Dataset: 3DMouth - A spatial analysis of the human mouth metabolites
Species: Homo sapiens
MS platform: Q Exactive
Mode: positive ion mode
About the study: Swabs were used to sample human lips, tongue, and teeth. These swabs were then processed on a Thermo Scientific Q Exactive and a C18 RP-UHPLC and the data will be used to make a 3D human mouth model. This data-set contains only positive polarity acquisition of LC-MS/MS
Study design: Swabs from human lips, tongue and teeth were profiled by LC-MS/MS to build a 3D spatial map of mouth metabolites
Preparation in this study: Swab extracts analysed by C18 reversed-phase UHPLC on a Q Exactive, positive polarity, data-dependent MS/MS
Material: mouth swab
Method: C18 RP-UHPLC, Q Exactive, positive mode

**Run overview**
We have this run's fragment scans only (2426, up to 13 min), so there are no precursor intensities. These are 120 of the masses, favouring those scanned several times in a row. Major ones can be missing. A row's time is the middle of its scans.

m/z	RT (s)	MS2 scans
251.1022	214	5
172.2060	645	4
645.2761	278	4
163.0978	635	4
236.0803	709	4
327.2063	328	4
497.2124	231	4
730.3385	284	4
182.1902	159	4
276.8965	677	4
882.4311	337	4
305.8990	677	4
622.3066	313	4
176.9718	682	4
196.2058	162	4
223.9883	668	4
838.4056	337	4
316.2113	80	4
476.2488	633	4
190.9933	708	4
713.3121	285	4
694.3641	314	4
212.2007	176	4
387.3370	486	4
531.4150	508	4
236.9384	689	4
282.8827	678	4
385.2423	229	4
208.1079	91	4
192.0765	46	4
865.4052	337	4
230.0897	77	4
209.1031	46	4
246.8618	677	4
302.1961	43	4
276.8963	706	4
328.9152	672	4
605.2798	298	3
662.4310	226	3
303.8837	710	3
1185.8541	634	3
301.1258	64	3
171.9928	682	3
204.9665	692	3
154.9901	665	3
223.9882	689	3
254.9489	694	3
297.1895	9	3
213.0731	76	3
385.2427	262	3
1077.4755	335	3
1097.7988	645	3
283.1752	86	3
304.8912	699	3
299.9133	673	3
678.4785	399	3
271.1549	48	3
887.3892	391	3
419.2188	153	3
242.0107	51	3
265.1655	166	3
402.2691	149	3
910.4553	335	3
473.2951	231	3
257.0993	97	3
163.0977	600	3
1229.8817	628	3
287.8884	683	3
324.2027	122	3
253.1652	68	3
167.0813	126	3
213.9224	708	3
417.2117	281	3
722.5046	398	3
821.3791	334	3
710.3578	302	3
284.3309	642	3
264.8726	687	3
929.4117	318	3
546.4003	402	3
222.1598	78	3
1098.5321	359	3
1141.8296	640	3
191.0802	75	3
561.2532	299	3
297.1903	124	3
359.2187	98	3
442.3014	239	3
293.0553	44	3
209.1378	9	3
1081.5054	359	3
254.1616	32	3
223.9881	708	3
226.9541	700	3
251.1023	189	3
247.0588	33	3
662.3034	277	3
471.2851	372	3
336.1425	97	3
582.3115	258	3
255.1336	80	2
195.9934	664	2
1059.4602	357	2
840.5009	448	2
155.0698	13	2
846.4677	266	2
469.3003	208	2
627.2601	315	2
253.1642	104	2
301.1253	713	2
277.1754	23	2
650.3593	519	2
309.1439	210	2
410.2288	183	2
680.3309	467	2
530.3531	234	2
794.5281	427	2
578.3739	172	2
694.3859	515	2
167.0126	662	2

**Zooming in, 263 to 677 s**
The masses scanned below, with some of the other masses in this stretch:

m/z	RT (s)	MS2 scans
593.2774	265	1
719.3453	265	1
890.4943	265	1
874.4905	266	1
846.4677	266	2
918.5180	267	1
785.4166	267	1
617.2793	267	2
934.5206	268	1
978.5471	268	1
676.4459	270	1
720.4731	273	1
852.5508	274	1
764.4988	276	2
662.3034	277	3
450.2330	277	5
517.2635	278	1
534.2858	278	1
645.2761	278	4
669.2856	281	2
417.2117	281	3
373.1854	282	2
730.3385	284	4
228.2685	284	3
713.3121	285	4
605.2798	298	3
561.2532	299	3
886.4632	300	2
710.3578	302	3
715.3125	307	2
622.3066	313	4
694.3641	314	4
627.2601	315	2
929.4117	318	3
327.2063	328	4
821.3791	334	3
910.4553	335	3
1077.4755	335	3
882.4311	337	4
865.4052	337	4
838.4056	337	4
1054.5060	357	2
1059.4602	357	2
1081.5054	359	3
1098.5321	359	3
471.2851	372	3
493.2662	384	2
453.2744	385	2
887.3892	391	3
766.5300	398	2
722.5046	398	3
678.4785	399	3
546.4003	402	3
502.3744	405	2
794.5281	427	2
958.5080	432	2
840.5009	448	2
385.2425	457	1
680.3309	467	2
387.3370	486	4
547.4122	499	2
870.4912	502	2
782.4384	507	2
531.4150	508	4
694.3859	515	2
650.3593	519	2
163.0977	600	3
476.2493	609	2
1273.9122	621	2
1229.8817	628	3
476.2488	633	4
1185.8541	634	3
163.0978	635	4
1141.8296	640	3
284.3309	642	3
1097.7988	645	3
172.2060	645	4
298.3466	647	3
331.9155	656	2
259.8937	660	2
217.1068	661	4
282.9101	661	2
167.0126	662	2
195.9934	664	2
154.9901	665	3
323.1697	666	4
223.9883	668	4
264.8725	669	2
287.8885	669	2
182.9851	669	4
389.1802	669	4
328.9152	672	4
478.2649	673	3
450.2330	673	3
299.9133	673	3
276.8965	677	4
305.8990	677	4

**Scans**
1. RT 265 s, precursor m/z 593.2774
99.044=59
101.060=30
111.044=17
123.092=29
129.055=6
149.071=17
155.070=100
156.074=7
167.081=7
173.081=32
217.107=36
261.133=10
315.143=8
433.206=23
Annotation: Ion formula probably C27H45O14+. This ion alone may not settle the call. Confidence 0.64.
Fragment ions:
99.044 C5H7O2+
101.060 C5H9O2+
111.044 C6H7O2+
129.055 C6H9O3+
217.107 C10H17O5+
261.133 C12H21O6+
315.143 C15H23O7+
433.206 C20H33O10+

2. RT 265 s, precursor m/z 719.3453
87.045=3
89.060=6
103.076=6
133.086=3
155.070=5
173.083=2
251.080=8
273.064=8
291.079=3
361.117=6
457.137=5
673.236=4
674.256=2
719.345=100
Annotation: Ion C32H56NaO16+, likely [M+Na]+ of C32H56O16; structure open. This ion alone may not settle the call. Confidence 0.82.
Fragment ions:
87.045 C4H7O2+
89.060 C4H9O2+
103.076 C5H11O2+
251.080 C9H15O8+
273.064 C11H13O8+
457.137 C18H26NaO12+
719.345 precursor

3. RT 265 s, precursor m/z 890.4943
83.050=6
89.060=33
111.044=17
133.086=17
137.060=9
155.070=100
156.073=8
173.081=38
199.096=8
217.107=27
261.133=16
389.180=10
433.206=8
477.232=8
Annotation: Ion formula probably C40H76NO20+. Confidence 0.85.
Fragment ions:
83.050 C5H7O+
89.060 C4H9O2+
111.044 C6H7O2+
137.060 C8H9O2+
199.096 C10H15O4+
217.107 C10H17O5+
261.133 C12H21O6+

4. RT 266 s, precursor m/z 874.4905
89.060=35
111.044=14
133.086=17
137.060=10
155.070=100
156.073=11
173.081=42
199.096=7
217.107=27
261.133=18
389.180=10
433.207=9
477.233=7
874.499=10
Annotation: Small ions: 89.060 C4H9O2+. Often a marker: 89.060 (polyethylene glycol unit); isomers are possible.

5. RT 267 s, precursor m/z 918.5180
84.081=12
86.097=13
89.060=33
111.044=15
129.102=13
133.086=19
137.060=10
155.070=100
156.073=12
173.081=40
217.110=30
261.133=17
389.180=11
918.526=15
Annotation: Small ions: 89.060 C4H9O2+, 86.097 C5H12N+, 84.081 C5H10N+. Often a marker: 89.060 (polyethylene glycol unit); isomers are possible.

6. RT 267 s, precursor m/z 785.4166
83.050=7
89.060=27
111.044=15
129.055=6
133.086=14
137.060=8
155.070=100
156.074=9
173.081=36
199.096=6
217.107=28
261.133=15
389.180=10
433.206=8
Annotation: Ion formula probably C36H65O18+. This ion alone may not settle the call. Confidence 0.71.
Fragment ions:
83.050 C5H7O+
89.060 C4H9O2+
111.044 C6H7O2+
129.055 C6H9O3+
137.060 C8H9O2+
199.096 C10H15O4+
217.107 C10H17O5+
261.133 C12H21O6+
433.206 C20H33O10+

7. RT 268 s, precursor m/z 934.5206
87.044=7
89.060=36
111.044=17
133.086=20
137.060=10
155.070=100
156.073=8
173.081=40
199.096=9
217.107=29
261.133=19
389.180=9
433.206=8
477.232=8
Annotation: Small ions: 89.060 C4H9O2+, 87.044 C4H7O2+. Often a marker: 89.060 (polyethylene glycol unit); isomers are possible.

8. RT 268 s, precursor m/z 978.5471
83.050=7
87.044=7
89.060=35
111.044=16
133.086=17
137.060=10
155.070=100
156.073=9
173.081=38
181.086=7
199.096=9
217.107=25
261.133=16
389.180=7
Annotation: Small ions: 89.060 C4H9O2+, 87.044 C4H7O2+. Often a marker: 89.060 (polyethylene glycol unit); isomers are possible.

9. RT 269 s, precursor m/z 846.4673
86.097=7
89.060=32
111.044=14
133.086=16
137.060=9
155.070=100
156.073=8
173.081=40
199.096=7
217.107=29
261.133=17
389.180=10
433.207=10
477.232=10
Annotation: Ion formula probably C38H72NO19+. Confidence 0.53.
Fragment ions:
86.097 C5H12N+
89.060 C4H9O2+
111.044 C6H7O2+
137.060 C8H9O2+
199.096 C10H15O4+
217.107 C10H17O5+
261.133 C12H21O6+
477.232 C22H37O11+

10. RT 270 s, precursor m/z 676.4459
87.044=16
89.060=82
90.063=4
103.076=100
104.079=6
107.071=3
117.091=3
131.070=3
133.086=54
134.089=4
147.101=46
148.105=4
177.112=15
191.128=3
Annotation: Ion C31H66NO14+, likely [M+NH4]+ of C31H62O14; structure open. Confidence 0.75.
Fragment ions:
87.044 C4H7O2+
89.060 C4H9O2+
103.076 C5H11O2+
147.101 C7H15O3+
177.112 C8H17O4+

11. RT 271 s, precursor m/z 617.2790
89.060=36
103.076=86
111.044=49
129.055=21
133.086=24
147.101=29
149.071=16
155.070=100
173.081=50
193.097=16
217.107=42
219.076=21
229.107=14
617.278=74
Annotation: Ion formula probably C29H45O14+. This ion alone may not settle the call. Confidence 0.55.
Fragment ions:
89.060 C4H9O2+
103.076 C5H11O2+
111.044 C6H7O2+
129.055 C6H9O3+
147.101 C7H15O3+
217.107 C10H17O5+
229.107 C11H17O5+
617.278 precursor

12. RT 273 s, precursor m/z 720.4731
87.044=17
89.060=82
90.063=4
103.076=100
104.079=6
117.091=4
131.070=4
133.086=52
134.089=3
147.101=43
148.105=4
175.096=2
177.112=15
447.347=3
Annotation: Ion C33H70NO15+, likely [M+NH4]+ of C33H66O15; structure open. Confidence 0.87.
Fragment ions:
87.044 C4H7O2+
89.060 C4H9O2+
103.076 C5H11O2+
147.101 C7H15O3+
177.112 C8H17O4+

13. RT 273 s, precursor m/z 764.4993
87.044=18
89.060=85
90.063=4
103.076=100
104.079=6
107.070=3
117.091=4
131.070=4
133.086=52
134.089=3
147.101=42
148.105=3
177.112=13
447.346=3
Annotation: Small ions: 89.060 C4H9O2+, 87.044 C4H7O2+. Often a marker: 89.060 (polyethylene glycol unit); isomers are possible.

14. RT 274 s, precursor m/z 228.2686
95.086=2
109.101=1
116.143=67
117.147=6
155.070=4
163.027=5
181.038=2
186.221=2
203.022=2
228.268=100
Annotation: Ion formula C15H34N+; adduct and structure open. Confidence 0.98. Class: Organonitrogen compounds. This scan alone may not settle the call.
Fragment ions:
116.143 C7H18N+
228.268 precursor

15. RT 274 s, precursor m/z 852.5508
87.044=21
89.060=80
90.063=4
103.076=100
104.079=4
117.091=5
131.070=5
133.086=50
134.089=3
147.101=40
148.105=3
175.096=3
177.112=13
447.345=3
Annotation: Small ions: 89.060 C4H9O2+, 87.044 C4H7O2+. Often a marker: 89.060 (polyethylene glycol unit); isomers are possible.

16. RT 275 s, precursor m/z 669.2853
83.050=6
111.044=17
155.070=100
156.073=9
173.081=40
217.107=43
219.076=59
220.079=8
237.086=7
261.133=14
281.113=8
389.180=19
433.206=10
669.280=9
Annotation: Unknown.

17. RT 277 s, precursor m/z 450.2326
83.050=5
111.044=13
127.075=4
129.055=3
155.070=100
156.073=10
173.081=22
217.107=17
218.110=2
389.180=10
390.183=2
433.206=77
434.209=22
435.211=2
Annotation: [M+NH4]+ of C20H32O10, probably 1,4,7,14,17,20-hexaoxacyclohexacosane-8,13,21,26-tetrone, O=C1CCCCC(=O)OCCOCCOC(=O)CCCCC(=O)OCCOCCO1. Confidence 0.74. Class: Carboxylic acids and derivatives.
Structure candidates for C20H32O10 [M+NH4]+, most likely first:
1,4,7,14,17,20-hexaoxacyclohexacosane-8,13,21,26-tetrone, O=C1CCCCC(=O)OCCOCCOC(=O)CCCCC(=O)OCCOCCO1: 74%
none of these: 26%
Fragment ions:
83.050 C5H7O+
111.044 C6H7O2+
217.107 C10H17O5+
389.180 C18H29O9+
433.206 C20H33O10+

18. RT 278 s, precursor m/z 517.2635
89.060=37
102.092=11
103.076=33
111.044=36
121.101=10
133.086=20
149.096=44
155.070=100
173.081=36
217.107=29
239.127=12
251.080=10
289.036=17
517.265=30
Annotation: Small ions: 89.060 C4H9O2+. Often a marker: 89.060 (polyethylene glycol unit); isomers are possible.

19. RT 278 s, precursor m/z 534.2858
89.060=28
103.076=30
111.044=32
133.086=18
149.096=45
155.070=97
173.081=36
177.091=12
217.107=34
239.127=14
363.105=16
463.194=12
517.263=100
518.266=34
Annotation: Mass differences fit NH3 to 517.263. Small ions: 89.060 C4H9O2+. Often a marker: 89.060 (polyethylene glycol unit); isomers are possible.

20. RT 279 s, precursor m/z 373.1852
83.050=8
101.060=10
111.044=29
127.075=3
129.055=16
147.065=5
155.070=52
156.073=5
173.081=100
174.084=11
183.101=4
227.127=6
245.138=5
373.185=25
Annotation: Ion C18H29O8+, likely [M+H]+ of C18H28O8; structure open. Confidence 0.87.
Structure candidates for C18H28O8 [M+H]+, most likely first:
O=C1CCCCC(=O)OCCOC(=O)CCCCC(=O)OCCCCO1 (in silico): 12%
O=C1CCCCC(=O)OCCCCOC(=O)CCC(=O)OCCCCO1 (in silico): 3%
none of these: 85%
Fragment ions:
83.050 C5H7O+
101.060 C5H9O2+
111.044 C6H7O2+
129.055 C6H9O3+
147.065 C6H11O4+
227.127 C12H19O4+
245.138 C12H21O5+
373.185 precursor

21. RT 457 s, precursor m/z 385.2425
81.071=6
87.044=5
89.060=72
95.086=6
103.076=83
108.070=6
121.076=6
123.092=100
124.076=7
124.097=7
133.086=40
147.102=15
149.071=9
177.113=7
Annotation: Ion formula C17H37O9+; adduct and structure open. Confidence 0.90.
Fragment ions:
81.071 C6H9+
87.044 C4H7O2+
89.060 C4H9O2+
95.086 C7H11+
103.076 C5H11O2+
147.102 C7H15O3+
177.113 C8H17O4+

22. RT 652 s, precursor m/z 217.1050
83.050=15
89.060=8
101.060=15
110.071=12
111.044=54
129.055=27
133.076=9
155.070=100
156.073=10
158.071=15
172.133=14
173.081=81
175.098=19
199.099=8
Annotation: Ion formula C10H17O5+; adduct and structure open. Confidence 0.99.
Fragment ions:
83.050 C5H7O+
89.060 C4H9O2+
101.060 C5H9O2+
111.044 C6H7O2+
129.055 C6H9O3+
175.098 C8H15O4+

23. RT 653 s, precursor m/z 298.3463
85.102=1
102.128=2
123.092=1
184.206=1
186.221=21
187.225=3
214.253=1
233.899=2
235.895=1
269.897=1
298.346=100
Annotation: Ion formula C20H44N+; adduct and structure open. Confidence 0.97. Class: Organonitrogen compounds.
Fragment ions:
102.128 C6H16N+
186.221 C12H28N+
298.346 precursor

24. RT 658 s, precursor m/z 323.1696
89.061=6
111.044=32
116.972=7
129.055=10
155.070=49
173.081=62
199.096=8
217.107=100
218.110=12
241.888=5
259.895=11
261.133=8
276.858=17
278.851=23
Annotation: Ion formula C14H27O8+; adduct and structure open. Confidence 0.98. Class: Fatty Acyls.
Fragment ions:
89.061 C4H9O2+
111.044 C6H7O2+
129.055 C6H9O3+
217.107 C10H17O5+
261.133 C12H21O6+

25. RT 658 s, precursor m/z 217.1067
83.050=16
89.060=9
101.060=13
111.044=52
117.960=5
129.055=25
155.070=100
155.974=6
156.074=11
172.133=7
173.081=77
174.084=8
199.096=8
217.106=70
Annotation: Ion formula C10H17O5+; adduct and structure open. Confidence 0.99.
Fragment ions:
83.050 C5H7O+
89.060 C4H9O2+
101.060 C5H9O2+
111.044 C6H7O2+
129.055 C6H9O3+
199.096 C10H15O4+
217.106 precursor

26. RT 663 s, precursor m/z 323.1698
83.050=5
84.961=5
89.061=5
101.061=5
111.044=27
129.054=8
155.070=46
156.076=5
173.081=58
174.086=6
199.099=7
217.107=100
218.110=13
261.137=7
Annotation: Ion formula C14H27O8+; adduct and structure open. Confidence 0.98. Class: Fatty Acyls.
Fragment ions:
83.050 C5H7O+
89.061 C4H9O2+
101.061 C5H9O2+
111.044 C6H7O2+
129.054 C6H9O3+
217.107 C10H17O5+
261.137 C12H21O6+

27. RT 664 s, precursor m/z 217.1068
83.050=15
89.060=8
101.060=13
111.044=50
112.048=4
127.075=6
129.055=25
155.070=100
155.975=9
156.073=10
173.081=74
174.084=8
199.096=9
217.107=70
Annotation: Ion formula C10H17O5+; adduct and structure open. Confidence 0.99.
Fragment ions:
83.050 C5H7O+
89.060 C4H9O2+
101.060 C5H9O2+
111.044 C6H7O2+
127.075 C7H11O2+
129.055 C6H9O3+
199.096 C10H15O4+
217.107 precursor

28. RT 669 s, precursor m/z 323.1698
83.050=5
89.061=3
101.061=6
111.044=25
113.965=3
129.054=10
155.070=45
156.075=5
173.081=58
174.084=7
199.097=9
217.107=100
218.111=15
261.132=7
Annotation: Ion formula C14H27O8+; adduct and structure open. Confidence 0.98.
Fragment ions:
83.050 C5H7O+
101.061 C5H9O2+
111.044 C6H7O2+
129.054 C6H9O3+
217.107 C10H17O5+
261.132 C12H21O6+

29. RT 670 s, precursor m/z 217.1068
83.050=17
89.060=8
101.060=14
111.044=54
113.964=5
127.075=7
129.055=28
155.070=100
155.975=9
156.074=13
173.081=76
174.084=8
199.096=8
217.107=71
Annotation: Ion formula C10H17O5+; adduct and structure open. Confidence 0.99.
Fragment ions:
83.050 C5H7O+
89.060 C4H9O2+
101.060 C5H9O2+
111.044 C6H7O2+
127.075 C7H11O2+
129.055 C6H9O3+
199.096 C10H15O4+
217.107 precursor

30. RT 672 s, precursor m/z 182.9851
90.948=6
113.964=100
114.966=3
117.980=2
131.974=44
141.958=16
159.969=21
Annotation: Reads as inorganic or metal-containing ion. Confidence 0.80.

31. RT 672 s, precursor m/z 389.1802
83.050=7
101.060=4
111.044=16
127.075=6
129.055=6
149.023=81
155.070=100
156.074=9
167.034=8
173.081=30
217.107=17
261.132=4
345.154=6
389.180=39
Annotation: Tentatively 1,4,7,14,17-pentaoxacyclotricosane-8,13,18,23-tetrone, O=C1CCCCC(=O)OCCOC(=O)CCCCC(=O)OCCOCCO1 (C18H28O9, [M+H]+). Confidence 0.65.
Structure candidates for C18H28O9 [M+H]+, most likely first:
1,4,7,14,17-pentaoxacyclotricosane-8,13,18,23-tetrone, O=C1CCCCC(=O)OCCOC(=O)CCCCC(=O)OCCOCCO1: 65%
none of these: 35%
Fragment ions:
83.050 C5H7O+
111.044 C6H7O2+
127.075 C7H11O2+
129.055 C6H9O3+
149.023 C8H5O3+
167.034 C8H7O4+
217.107 C10H17O5+
345.154 C16H25O8+
389.180 precursor

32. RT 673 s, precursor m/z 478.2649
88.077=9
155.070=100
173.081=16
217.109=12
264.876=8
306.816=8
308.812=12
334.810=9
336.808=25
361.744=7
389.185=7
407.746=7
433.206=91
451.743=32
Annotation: Mass differences fit C2H7N to 433.206. Small ions: 88.077 C4H10NO+.

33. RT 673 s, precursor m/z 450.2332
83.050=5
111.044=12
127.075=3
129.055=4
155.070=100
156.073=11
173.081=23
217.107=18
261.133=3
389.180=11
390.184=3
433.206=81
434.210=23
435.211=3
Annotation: [M+NH4]+ of C20H32O10, probably 1,4,7,14,17,20-hexaoxacyclohexacosane-8,13,21,26-tetrone, O=C1CCCCC(=O)OCCOCCOC(=O)CCCCC(=O)OCCOCCO1. Confidence 0.74. Class: Carboxylic acids and derivatives.
Structure candidates for C20H32O10 [M+NH4]+, most likely first:
1,4,7,14,17,20-hexaoxacyclohexacosane-8,13,21,26-tetrone, O=C1CCCCC(=O)OCCOCCOC(=O)CCCCC(=O)OCCOCCO1: 74%
none of these: 26%
Fragment ions:
83.050 C5H7O+
111.044 C6H7O2+
217.107 C10H17O5+
389.180 C18H29O9+
433.206 C20H33O10+

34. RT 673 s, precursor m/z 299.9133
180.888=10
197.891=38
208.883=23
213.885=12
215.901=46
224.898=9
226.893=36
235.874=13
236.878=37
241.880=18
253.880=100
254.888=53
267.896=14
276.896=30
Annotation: Reads as inorganic or metal-containing ion. Confidence 0.80.

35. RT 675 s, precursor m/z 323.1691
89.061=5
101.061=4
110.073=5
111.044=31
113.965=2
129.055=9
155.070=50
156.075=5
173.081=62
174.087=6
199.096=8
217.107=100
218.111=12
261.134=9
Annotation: Ion formula C14H27O8+; adduct and structure open. Confidence 0.98. Class: Fatty Acyls.
Fragment ions:
89.061 C4H9O2+
101.061 C5H9O2+
111.044 C6H7O2+
129.055 C6H9O3+
217.107 C10H17O5+
261.134 C12H21O6+

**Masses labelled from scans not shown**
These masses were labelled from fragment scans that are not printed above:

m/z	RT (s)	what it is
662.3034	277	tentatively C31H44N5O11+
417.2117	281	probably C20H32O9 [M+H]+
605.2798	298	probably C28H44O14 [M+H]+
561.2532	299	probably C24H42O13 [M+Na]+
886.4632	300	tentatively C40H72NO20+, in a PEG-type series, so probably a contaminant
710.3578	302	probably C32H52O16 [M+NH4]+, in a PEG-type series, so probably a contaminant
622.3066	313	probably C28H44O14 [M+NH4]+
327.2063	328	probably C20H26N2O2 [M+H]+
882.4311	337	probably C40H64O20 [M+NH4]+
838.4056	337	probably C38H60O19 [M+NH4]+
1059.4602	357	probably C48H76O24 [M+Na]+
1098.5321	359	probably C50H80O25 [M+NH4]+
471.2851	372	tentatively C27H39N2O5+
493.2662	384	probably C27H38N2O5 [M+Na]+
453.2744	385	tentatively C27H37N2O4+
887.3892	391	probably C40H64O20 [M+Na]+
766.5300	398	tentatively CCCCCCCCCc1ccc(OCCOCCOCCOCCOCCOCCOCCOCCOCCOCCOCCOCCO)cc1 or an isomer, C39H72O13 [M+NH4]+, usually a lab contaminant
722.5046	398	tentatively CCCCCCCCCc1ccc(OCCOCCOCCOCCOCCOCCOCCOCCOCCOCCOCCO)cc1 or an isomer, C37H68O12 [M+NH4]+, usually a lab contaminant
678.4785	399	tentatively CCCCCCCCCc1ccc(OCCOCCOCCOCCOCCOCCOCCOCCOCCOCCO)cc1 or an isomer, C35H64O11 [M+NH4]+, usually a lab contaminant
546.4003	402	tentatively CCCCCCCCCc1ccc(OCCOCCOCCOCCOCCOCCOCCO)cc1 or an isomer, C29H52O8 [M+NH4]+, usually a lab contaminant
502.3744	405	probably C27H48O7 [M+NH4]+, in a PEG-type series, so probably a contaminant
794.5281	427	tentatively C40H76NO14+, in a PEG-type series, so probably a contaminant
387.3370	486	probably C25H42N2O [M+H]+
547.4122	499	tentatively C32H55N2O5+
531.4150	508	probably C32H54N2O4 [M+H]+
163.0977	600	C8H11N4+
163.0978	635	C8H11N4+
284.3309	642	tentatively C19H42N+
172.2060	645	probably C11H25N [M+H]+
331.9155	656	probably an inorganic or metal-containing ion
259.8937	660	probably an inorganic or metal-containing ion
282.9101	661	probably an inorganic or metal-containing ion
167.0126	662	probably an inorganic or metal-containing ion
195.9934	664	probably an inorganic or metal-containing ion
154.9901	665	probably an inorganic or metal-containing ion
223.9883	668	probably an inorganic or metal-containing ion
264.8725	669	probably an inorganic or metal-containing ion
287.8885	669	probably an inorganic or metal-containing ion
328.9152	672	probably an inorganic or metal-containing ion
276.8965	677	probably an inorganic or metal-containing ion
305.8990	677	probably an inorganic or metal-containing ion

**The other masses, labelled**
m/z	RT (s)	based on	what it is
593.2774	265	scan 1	tentatively C27H45O14+
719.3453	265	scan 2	probably C32H56O16 [M+Na]+
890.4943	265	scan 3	tentatively C40H76NO20+, in a PEG-type series, so probably a contaminant
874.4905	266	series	probably a PEG-type polymer or detergent, in a series with steps of C2H4O
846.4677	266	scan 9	tentatively C38H72NO19+, in a PEG-type series, so probably a contaminant
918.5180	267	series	probably a PEG-type polymer or detergent, in a series with steps of C2H4O
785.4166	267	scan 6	tentatively C36H65O18+, in a PEG-type series, so probably a contaminant
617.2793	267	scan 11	tentatively C29H45O14+
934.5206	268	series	probably a PEG-type polymer or detergent, in a series with steps of C2H4O
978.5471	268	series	probably a PEG-type polymer or detergent, in a series with steps of C2H4O
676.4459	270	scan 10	probably C31H62O14 [M+NH4]+, in a PEG-type series, so probably a contaminant
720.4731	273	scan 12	probably C33H66O15 [M+NH4]+, in a PEG-type series, so probably a contaminant
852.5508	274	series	probably a PEG-type polymer or detergent, in a series with steps of C2H4O
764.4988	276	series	probably a PEG-type polymer or detergent, in a series with steps of C2H4O
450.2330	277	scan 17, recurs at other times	likely 1,4,7,14,17,20-hexaoxacyclohexacosane-8,13,21,26-tetrone, C20H32O10 [M+NH4]+, usually a lab contaminant (perhaps background, or a peak's tail)
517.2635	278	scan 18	not assigned
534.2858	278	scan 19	not assigned
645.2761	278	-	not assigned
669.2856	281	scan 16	not assigned
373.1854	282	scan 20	probably C18H28O8 [M+H]+
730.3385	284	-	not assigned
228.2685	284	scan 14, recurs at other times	probably C15H34N+ (perhaps background, or a peak's tail)
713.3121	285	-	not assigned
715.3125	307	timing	probably [M+Na]+ of the molecule that gives 710.3578 (C32H52O16), in a PEG-type series, so probably a contaminant
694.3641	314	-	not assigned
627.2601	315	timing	probably [M+Na]+ of the molecule that gives 622.3066 (C28H44O14)
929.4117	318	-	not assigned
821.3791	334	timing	probably [M+H]+ of the molecule that gives 838.4056 (C38H60O19)
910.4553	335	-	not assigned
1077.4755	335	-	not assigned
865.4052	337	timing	probably [M+H]+ of the molecule that gives 882.4311 (C40H64O20)
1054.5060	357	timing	probably [M+NH4]+ of the molecule that gives 1059.4602 (C48H76O24)
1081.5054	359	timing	probably [M+H]+ of the molecule that gives 1098.5321 (C50H80O25)
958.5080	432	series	probably a PEG-type polymer or detergent, in a series with steps of C2H4O
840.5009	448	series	probably a PEG-type polymer or detergent, in a series with steps of C2H4O
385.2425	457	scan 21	C17H37O9+
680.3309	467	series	probably a PEG-type polymer or detergent, in a series with steps of C2H4O
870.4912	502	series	probably a PEG-type polymer or detergent, in a series with steps of C2H4O
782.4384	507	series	probably a PEG-type polymer or detergent, in a series with steps of C2H4O
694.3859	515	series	probably a PEG-type polymer or detergent, in a series with steps of C2H4O
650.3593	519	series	probably a PEG-type polymer or detergent, in a series with steps of C2H4O
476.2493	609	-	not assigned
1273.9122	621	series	probably a PEG-type polymer or detergent, in a series with steps of C2H4O
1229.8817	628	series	probably a PEG-type polymer or detergent, in a series with steps of C2H4O
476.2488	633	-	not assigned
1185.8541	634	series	probably a PEG-type polymer or detergent, in a series with steps of C2H4O
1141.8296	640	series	probably a PEG-type polymer or detergent, in a series with steps of C2H4O
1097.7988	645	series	probably a PEG-type polymer or detergent, in a series with steps of C2H4O
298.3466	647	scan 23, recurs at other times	C20H44N+ (perhaps background, or a peak's tail)
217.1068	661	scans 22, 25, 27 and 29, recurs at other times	C10H17O5+ (perhaps background, or a peak's tail)
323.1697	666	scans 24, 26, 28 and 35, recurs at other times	C14H27O8+ (perhaps background, or a peak's tail)
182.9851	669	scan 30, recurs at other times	probably an inorganic or metal-containing ion (perhaps background, or a peak's tail)
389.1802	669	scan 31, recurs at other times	tentatively 1,4,7,14,17-pentaoxacyclotricosane-8,13,18,23-tetrone, C18H28O9 [M+H]+, usually a lab contaminant (perhaps background, or a peak's tail)
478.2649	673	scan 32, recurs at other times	not assigned (perhaps background, or a peak's tail)
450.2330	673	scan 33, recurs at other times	likely 1,4,7,14,17,20-hexaoxacyclohexacosane-8,13,21,26-tetrone, C20H32O10 [M+NH4]+, usually a lab contaminant (perhaps background, or a peak's tail)
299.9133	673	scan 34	probably an inorganic or metal-containing ion

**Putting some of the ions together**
- At 302 s, 2 masses probably come from one molecule, C32H52O16, in a PEG-type series, so probably a contaminant: 710.3578 [M+NH4]+ and 715.3125 [M+Na]+.
- At 313 s, 2 masses probably come from one molecule, C28H44O14: 622.3066 [M+NH4]+ and 627.2601 [M+Na]+.
- At 337 s, 2 masses probably come from one molecule, C40H64O20: 882.4311 [M+NH4]+ and 865.4052 [M+H]+.
- At 337 s, 2 masses probably come from one molecule, C38H60O19: 838.4056 [M+NH4]+ and 821.3791 [M+H]+.
- At 357 s, 2 masses probably come from one molecule, C48H76O24: 1059.4602 [M+Na]+ and 1054.5060 [M+NH4]+.
- At 359 s, 2 masses probably come from one molecule, C50H80O25: 1098.5321 [M+NH4]+ and 1081.5054 [M+H]+.